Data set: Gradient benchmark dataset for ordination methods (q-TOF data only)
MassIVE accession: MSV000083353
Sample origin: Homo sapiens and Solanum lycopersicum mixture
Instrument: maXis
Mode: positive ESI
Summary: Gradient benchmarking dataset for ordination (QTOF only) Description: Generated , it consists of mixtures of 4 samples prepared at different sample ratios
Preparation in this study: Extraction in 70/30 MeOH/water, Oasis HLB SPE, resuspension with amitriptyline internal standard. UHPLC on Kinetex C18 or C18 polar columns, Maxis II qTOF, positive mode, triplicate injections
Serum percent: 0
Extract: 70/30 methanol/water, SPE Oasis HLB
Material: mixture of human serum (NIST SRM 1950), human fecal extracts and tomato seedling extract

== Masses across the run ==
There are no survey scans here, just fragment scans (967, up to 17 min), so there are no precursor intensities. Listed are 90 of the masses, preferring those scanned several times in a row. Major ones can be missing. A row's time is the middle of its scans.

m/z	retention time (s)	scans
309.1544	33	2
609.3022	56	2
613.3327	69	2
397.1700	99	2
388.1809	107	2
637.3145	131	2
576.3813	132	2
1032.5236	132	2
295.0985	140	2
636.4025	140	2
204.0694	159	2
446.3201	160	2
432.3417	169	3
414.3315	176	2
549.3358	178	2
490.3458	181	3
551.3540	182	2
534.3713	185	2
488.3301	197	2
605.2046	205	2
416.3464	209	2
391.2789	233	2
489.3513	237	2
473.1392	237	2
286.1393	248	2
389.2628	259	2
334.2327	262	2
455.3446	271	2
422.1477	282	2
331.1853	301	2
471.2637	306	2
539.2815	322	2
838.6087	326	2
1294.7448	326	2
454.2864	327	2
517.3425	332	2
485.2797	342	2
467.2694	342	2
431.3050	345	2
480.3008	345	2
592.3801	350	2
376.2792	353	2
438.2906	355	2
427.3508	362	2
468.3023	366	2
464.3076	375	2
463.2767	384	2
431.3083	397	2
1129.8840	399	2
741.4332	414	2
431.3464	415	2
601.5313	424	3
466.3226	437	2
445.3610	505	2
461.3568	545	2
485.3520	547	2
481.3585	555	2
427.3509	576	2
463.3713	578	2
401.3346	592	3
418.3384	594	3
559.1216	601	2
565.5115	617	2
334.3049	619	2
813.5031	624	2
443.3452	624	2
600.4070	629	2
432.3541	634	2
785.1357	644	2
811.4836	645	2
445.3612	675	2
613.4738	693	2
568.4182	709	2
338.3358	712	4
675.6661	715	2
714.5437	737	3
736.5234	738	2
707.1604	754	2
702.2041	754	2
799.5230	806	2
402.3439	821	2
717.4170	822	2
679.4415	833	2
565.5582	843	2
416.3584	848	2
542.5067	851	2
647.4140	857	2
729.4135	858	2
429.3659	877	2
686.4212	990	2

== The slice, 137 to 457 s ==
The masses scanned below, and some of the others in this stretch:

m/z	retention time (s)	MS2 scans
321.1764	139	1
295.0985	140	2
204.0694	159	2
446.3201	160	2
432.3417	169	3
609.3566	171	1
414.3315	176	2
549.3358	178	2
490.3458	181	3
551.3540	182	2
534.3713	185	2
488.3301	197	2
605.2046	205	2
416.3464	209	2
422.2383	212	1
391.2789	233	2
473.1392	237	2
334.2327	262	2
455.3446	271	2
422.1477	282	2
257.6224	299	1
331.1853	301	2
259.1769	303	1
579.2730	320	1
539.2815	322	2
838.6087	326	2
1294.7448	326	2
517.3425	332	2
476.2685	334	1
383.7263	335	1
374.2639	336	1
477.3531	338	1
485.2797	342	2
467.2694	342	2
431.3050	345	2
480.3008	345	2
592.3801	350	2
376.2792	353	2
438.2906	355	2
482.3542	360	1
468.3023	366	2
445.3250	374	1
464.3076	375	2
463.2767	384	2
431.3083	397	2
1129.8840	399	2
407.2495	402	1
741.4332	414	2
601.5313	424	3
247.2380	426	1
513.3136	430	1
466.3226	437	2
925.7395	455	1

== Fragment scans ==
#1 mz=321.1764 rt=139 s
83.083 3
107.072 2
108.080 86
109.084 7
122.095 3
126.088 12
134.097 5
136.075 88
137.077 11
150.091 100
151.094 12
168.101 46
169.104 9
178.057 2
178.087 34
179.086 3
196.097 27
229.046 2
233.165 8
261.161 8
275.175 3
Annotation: Ion C17H25N2O4+, likely [M+H]+ of C17H24N2O4; structure open. Confidence 0.88.
Peak assignments:
108.080: C7H10N+
134.097: C9H12N+
136.075: C8H10NO+
150.091: C9H12NO+
168.101: C9H14NO2+
178.087: C10H12NO2+
196.097: C10H14NO3+
233.165: C14H21N2O+ (loss of C3H4O3)
261.161: C15H21N2O2+ (loss of C2H4O2)

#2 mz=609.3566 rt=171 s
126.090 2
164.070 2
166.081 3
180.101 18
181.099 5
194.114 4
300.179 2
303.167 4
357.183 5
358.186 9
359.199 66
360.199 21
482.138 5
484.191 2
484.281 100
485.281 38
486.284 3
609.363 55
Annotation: Best ion formula, uncertain: C34H49N4O6+. Confidence 0.66. Class: Tetrapyrroles and derivatives.
Peak assignments:
180.101: C10H14NO2+
181.099: C9H13N2O2+
194.114: C6H16N3O4+
609.363: C34H49N4O6+ precursor

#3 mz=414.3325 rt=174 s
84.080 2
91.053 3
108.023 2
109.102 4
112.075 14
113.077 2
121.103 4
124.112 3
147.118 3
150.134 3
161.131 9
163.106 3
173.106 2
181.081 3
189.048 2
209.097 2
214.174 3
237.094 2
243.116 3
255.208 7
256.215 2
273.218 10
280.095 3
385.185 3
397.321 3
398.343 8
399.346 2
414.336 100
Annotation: Best ion formula, uncertain: C27H44NO2+. This scan alone may not settle the call.

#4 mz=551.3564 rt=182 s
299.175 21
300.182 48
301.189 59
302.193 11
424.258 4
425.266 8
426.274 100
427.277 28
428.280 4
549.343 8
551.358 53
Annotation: Best ion formula, uncertain: C32H47N4O4+. Confidence 0.50.
Peak assignments:
299.175: C18H23N2O2+
424.258: C25H34N3O3+
425.266: C27H37O4+
551.358: C32H47N4O4+ precursor

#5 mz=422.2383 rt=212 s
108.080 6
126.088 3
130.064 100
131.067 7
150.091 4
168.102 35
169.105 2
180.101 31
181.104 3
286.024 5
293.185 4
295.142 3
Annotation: Ion C25H32N3O3+, likely [M+H]+ of C25H31N3O3; structure open. Confidence 0.90.
Peak assignments:
108.080: C7H10N+
130.064: C9H8N+
168.102: C9H14NO2+
180.101: C10H14NO2+
293.185: C16H25N2O3+

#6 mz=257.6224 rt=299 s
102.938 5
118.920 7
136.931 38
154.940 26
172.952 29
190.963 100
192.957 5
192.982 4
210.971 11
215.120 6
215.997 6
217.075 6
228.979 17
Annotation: Reads as inorganic or metal-containing ion. Confidence 0.80.

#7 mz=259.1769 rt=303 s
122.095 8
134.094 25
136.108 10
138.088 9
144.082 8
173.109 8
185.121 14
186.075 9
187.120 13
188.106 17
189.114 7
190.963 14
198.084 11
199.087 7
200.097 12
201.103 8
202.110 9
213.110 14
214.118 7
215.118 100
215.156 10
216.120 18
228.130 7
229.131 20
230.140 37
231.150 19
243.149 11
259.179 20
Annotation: Best ion formula, uncertain: C16H23N2O+. Confidence 0.61.
Peak assignments:
122.095: C8H12N+
144.082: C10H10N+
188.106: C12H14NO+ (loss of C4H9N)
201.103: C12H13N2O+ (loss of C4H10)
215.118: C13H15N2O+ (loss of C3H8)
215.156: C14H19N2+ (loss of C2H4O)
229.131: C14H17N2O+ (loss of C2H6)
231.150: C14H19N2O+ (loss of C2H4)
243.149: C15H19N2O+ (loss of CH4)
259.179: C16H23N2O+ precursor

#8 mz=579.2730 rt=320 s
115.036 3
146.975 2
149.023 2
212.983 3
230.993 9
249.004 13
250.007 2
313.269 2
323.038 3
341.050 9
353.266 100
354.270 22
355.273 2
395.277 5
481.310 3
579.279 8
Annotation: Probably SQMG 16:0, C25H48O11S, as [M+Na]+. Confidence 0.89.

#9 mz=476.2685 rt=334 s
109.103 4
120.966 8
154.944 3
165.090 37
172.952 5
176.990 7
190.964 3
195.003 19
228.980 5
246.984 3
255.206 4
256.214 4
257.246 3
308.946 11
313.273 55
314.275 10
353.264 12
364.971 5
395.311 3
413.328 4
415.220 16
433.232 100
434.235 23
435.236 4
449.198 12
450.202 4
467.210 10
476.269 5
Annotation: A weak lead: LPE 16:0, C21H44NO7P, [M+Na]+. Confidence 0.57.
Peak assignments:
313.273: C19H37O3+
353.264: C19H38NaO4+
415.220: C19H37NaO6P+ (loss of C2H7NO)
433.232: C19H39NaO7P+ (loss of C2H5N)
476.269: C21H44NNaO7P+ precursor

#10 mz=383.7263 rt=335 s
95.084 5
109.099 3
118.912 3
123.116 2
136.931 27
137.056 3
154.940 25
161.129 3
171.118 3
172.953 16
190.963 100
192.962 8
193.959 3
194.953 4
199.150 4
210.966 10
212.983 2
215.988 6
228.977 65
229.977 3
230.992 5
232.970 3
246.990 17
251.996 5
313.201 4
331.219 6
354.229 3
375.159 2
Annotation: Reads as inorganic or metal-containing ion. Confidence 0.80.

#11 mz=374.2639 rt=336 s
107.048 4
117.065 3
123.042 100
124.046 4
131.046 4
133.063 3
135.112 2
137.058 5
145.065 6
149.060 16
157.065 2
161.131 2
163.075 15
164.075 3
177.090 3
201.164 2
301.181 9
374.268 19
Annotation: Best ion formula, uncertain: C23H36NO3+. Confidence 0.78.
Peak assignments:
107.048: C7H7O+
123.042: C7H7O2+
137.058: C8H9O2+
145.065: C10H9O+
149.060: C9H9O2+
163.075: C10H11O2+
301.181: C19H25O3+ (loss of C4H11N)
374.268: C23H36NO3+ precursor

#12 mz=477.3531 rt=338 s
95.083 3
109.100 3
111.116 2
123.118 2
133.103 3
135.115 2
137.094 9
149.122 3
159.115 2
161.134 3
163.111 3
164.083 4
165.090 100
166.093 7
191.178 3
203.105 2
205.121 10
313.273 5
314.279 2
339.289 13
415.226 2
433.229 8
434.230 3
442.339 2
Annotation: Best ion formula, uncertain: C29H49O5+. Confidence 0.56.
Peak assignments:
165.090: C10H13O2+
205.121: C13H17O2+
313.273: C19H37O3+
339.289: C21H39O3+

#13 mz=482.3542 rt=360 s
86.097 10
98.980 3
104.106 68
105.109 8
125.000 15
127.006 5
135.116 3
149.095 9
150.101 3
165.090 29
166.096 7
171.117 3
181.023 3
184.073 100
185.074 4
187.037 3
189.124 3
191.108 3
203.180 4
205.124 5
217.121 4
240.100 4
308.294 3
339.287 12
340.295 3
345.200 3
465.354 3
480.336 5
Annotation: Probably LPC O-16:0, C24H52NO6P, as [M+H]+. Confidence 0.75.
Peak assignments:
86.097: C5H12N+
104.106: C5H14NO+
125.000: C2H6O4P+
149.095: C10H13O+
165.090: C10H13O2+
184.073: C5H15NO4P+
205.124: C13H17O2+
217.121: C14H17O2+
339.287: C21H39O3+

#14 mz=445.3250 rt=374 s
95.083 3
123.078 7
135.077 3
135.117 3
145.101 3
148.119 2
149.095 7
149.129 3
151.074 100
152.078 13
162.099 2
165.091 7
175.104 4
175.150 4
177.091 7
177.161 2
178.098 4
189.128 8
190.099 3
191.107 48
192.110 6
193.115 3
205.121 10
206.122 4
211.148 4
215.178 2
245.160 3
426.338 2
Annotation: Ion C28H45O4+, likely [M+H]+ of C28H44O4; structure open. Confidence 0.86. Class: Prenol lipids.
Peak assignments:
149.095: C10H13O+
151.074: C9H11O2+
165.091: C10H13O2+
177.091: C11H13O2+
189.128: C13H17O+
191.107: C12H15O2+
205.121: C13H17O2+

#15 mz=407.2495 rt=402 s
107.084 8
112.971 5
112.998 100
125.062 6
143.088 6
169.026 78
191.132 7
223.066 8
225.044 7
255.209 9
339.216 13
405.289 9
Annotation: Reads as siloxane background ion. This scan alone may not settle the call. Confidence 0.93.

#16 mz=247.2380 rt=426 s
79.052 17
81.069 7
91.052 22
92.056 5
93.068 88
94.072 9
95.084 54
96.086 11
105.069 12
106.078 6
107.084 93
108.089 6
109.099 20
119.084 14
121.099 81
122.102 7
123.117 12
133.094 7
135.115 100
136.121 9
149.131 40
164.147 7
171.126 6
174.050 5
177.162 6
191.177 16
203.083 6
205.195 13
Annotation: Best ion formula, uncertain: C16H32Na+. Confidence 0.82.

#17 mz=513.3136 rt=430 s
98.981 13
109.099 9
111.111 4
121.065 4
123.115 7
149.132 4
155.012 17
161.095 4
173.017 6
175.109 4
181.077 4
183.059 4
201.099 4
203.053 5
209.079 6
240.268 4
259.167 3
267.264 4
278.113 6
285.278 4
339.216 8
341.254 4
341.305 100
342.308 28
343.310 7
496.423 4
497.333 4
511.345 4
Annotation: A weak lead: LPG 18:0, C24H49O9P, [M+H]+. This scan alone may not settle the call. Confidence 0.62.
Peak assignments:
123.115: C9H15+
161.095: C11H13O+
203.053: C8H11O6+
209.079: C11H13O4+
341.305: C21H41O3+

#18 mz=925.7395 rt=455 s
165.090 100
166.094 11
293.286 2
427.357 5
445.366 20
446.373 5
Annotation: Best ion formula, uncertain: C58H101O8+. Confidence 0.80. Class: Prenol lipids.
Peak assignments:
165.090: C10H13O2+
427.357: C29H47O2+
445.366: C29H49O3+
Chance of each structure for C29H50O4 [2M+H]+:
0.24 Cc1c(C)c2c(c(C)c1O)CCC(C)(CCCC(C)CCCC(C)(O)CCCC(C)(C)O)O2
0.10 CC1=C(C)C(=O)C(CCC(C)(O)CCCC(C)CCCC(C)CCCC(C)CO)=C(C)C1=O
0.05 CC1=C(C)C(=O)C(CCC(C)(O)CCCC(C)CCCC(C)CCCC(C)(C)O)=C(C)C1=O
0.04 Cc1c(C)c2c(c(C)c1O)CCC(C)(CCCC(C)CC(O)CC(C)CCCC(C)(C)O)O2
0.57 not listed

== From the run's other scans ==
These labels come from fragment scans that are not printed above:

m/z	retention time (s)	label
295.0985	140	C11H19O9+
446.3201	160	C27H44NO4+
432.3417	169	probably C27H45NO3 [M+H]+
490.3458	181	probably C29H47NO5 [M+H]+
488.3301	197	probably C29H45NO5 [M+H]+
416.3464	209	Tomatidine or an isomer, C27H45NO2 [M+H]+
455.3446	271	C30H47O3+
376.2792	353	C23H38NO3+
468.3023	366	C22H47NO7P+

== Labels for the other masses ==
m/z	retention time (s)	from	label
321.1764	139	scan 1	probably C17H24N2O4 [M+H]+
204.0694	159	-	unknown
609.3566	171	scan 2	tentatively C34H49N4O6+
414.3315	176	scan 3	tentatively C27H44NO2+
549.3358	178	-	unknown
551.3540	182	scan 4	tentatively C32H47N4O4+
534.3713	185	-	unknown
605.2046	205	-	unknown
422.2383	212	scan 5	probably C25H31N3O3 [M+H]+
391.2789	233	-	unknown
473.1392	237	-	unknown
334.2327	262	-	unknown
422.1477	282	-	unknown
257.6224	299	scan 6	probably an inorganic or metal-containing ion
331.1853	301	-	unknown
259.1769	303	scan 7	tentatively C16H23N2O+
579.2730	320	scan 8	likely SQMG 16:0, C25H48O11S [M+Na]+
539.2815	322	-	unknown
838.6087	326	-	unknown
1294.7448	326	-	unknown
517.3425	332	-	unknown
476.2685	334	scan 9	tentatively LPE 16:0, C21H44NO7P [M+Na]+
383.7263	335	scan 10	probably an inorganic or metal-containing ion
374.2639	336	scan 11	tentatively C23H36NO3+
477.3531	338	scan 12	tentatively C29H49O5+
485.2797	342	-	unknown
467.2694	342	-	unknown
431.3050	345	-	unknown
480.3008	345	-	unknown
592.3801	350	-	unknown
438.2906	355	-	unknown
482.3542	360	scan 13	likely LPC O-16:0, C24H52NO6P [M+H]+
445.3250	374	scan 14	probably C28H44O4 [M+H]+
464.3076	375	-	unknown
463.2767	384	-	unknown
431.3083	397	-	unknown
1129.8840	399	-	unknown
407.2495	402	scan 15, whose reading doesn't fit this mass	unknown
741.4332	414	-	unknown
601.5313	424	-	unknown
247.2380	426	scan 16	tentatively C16H32Na+
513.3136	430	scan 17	tentatively LPG 18:0, C24H49O9P [M+H]+
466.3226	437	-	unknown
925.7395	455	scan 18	tentatively C58H101O8+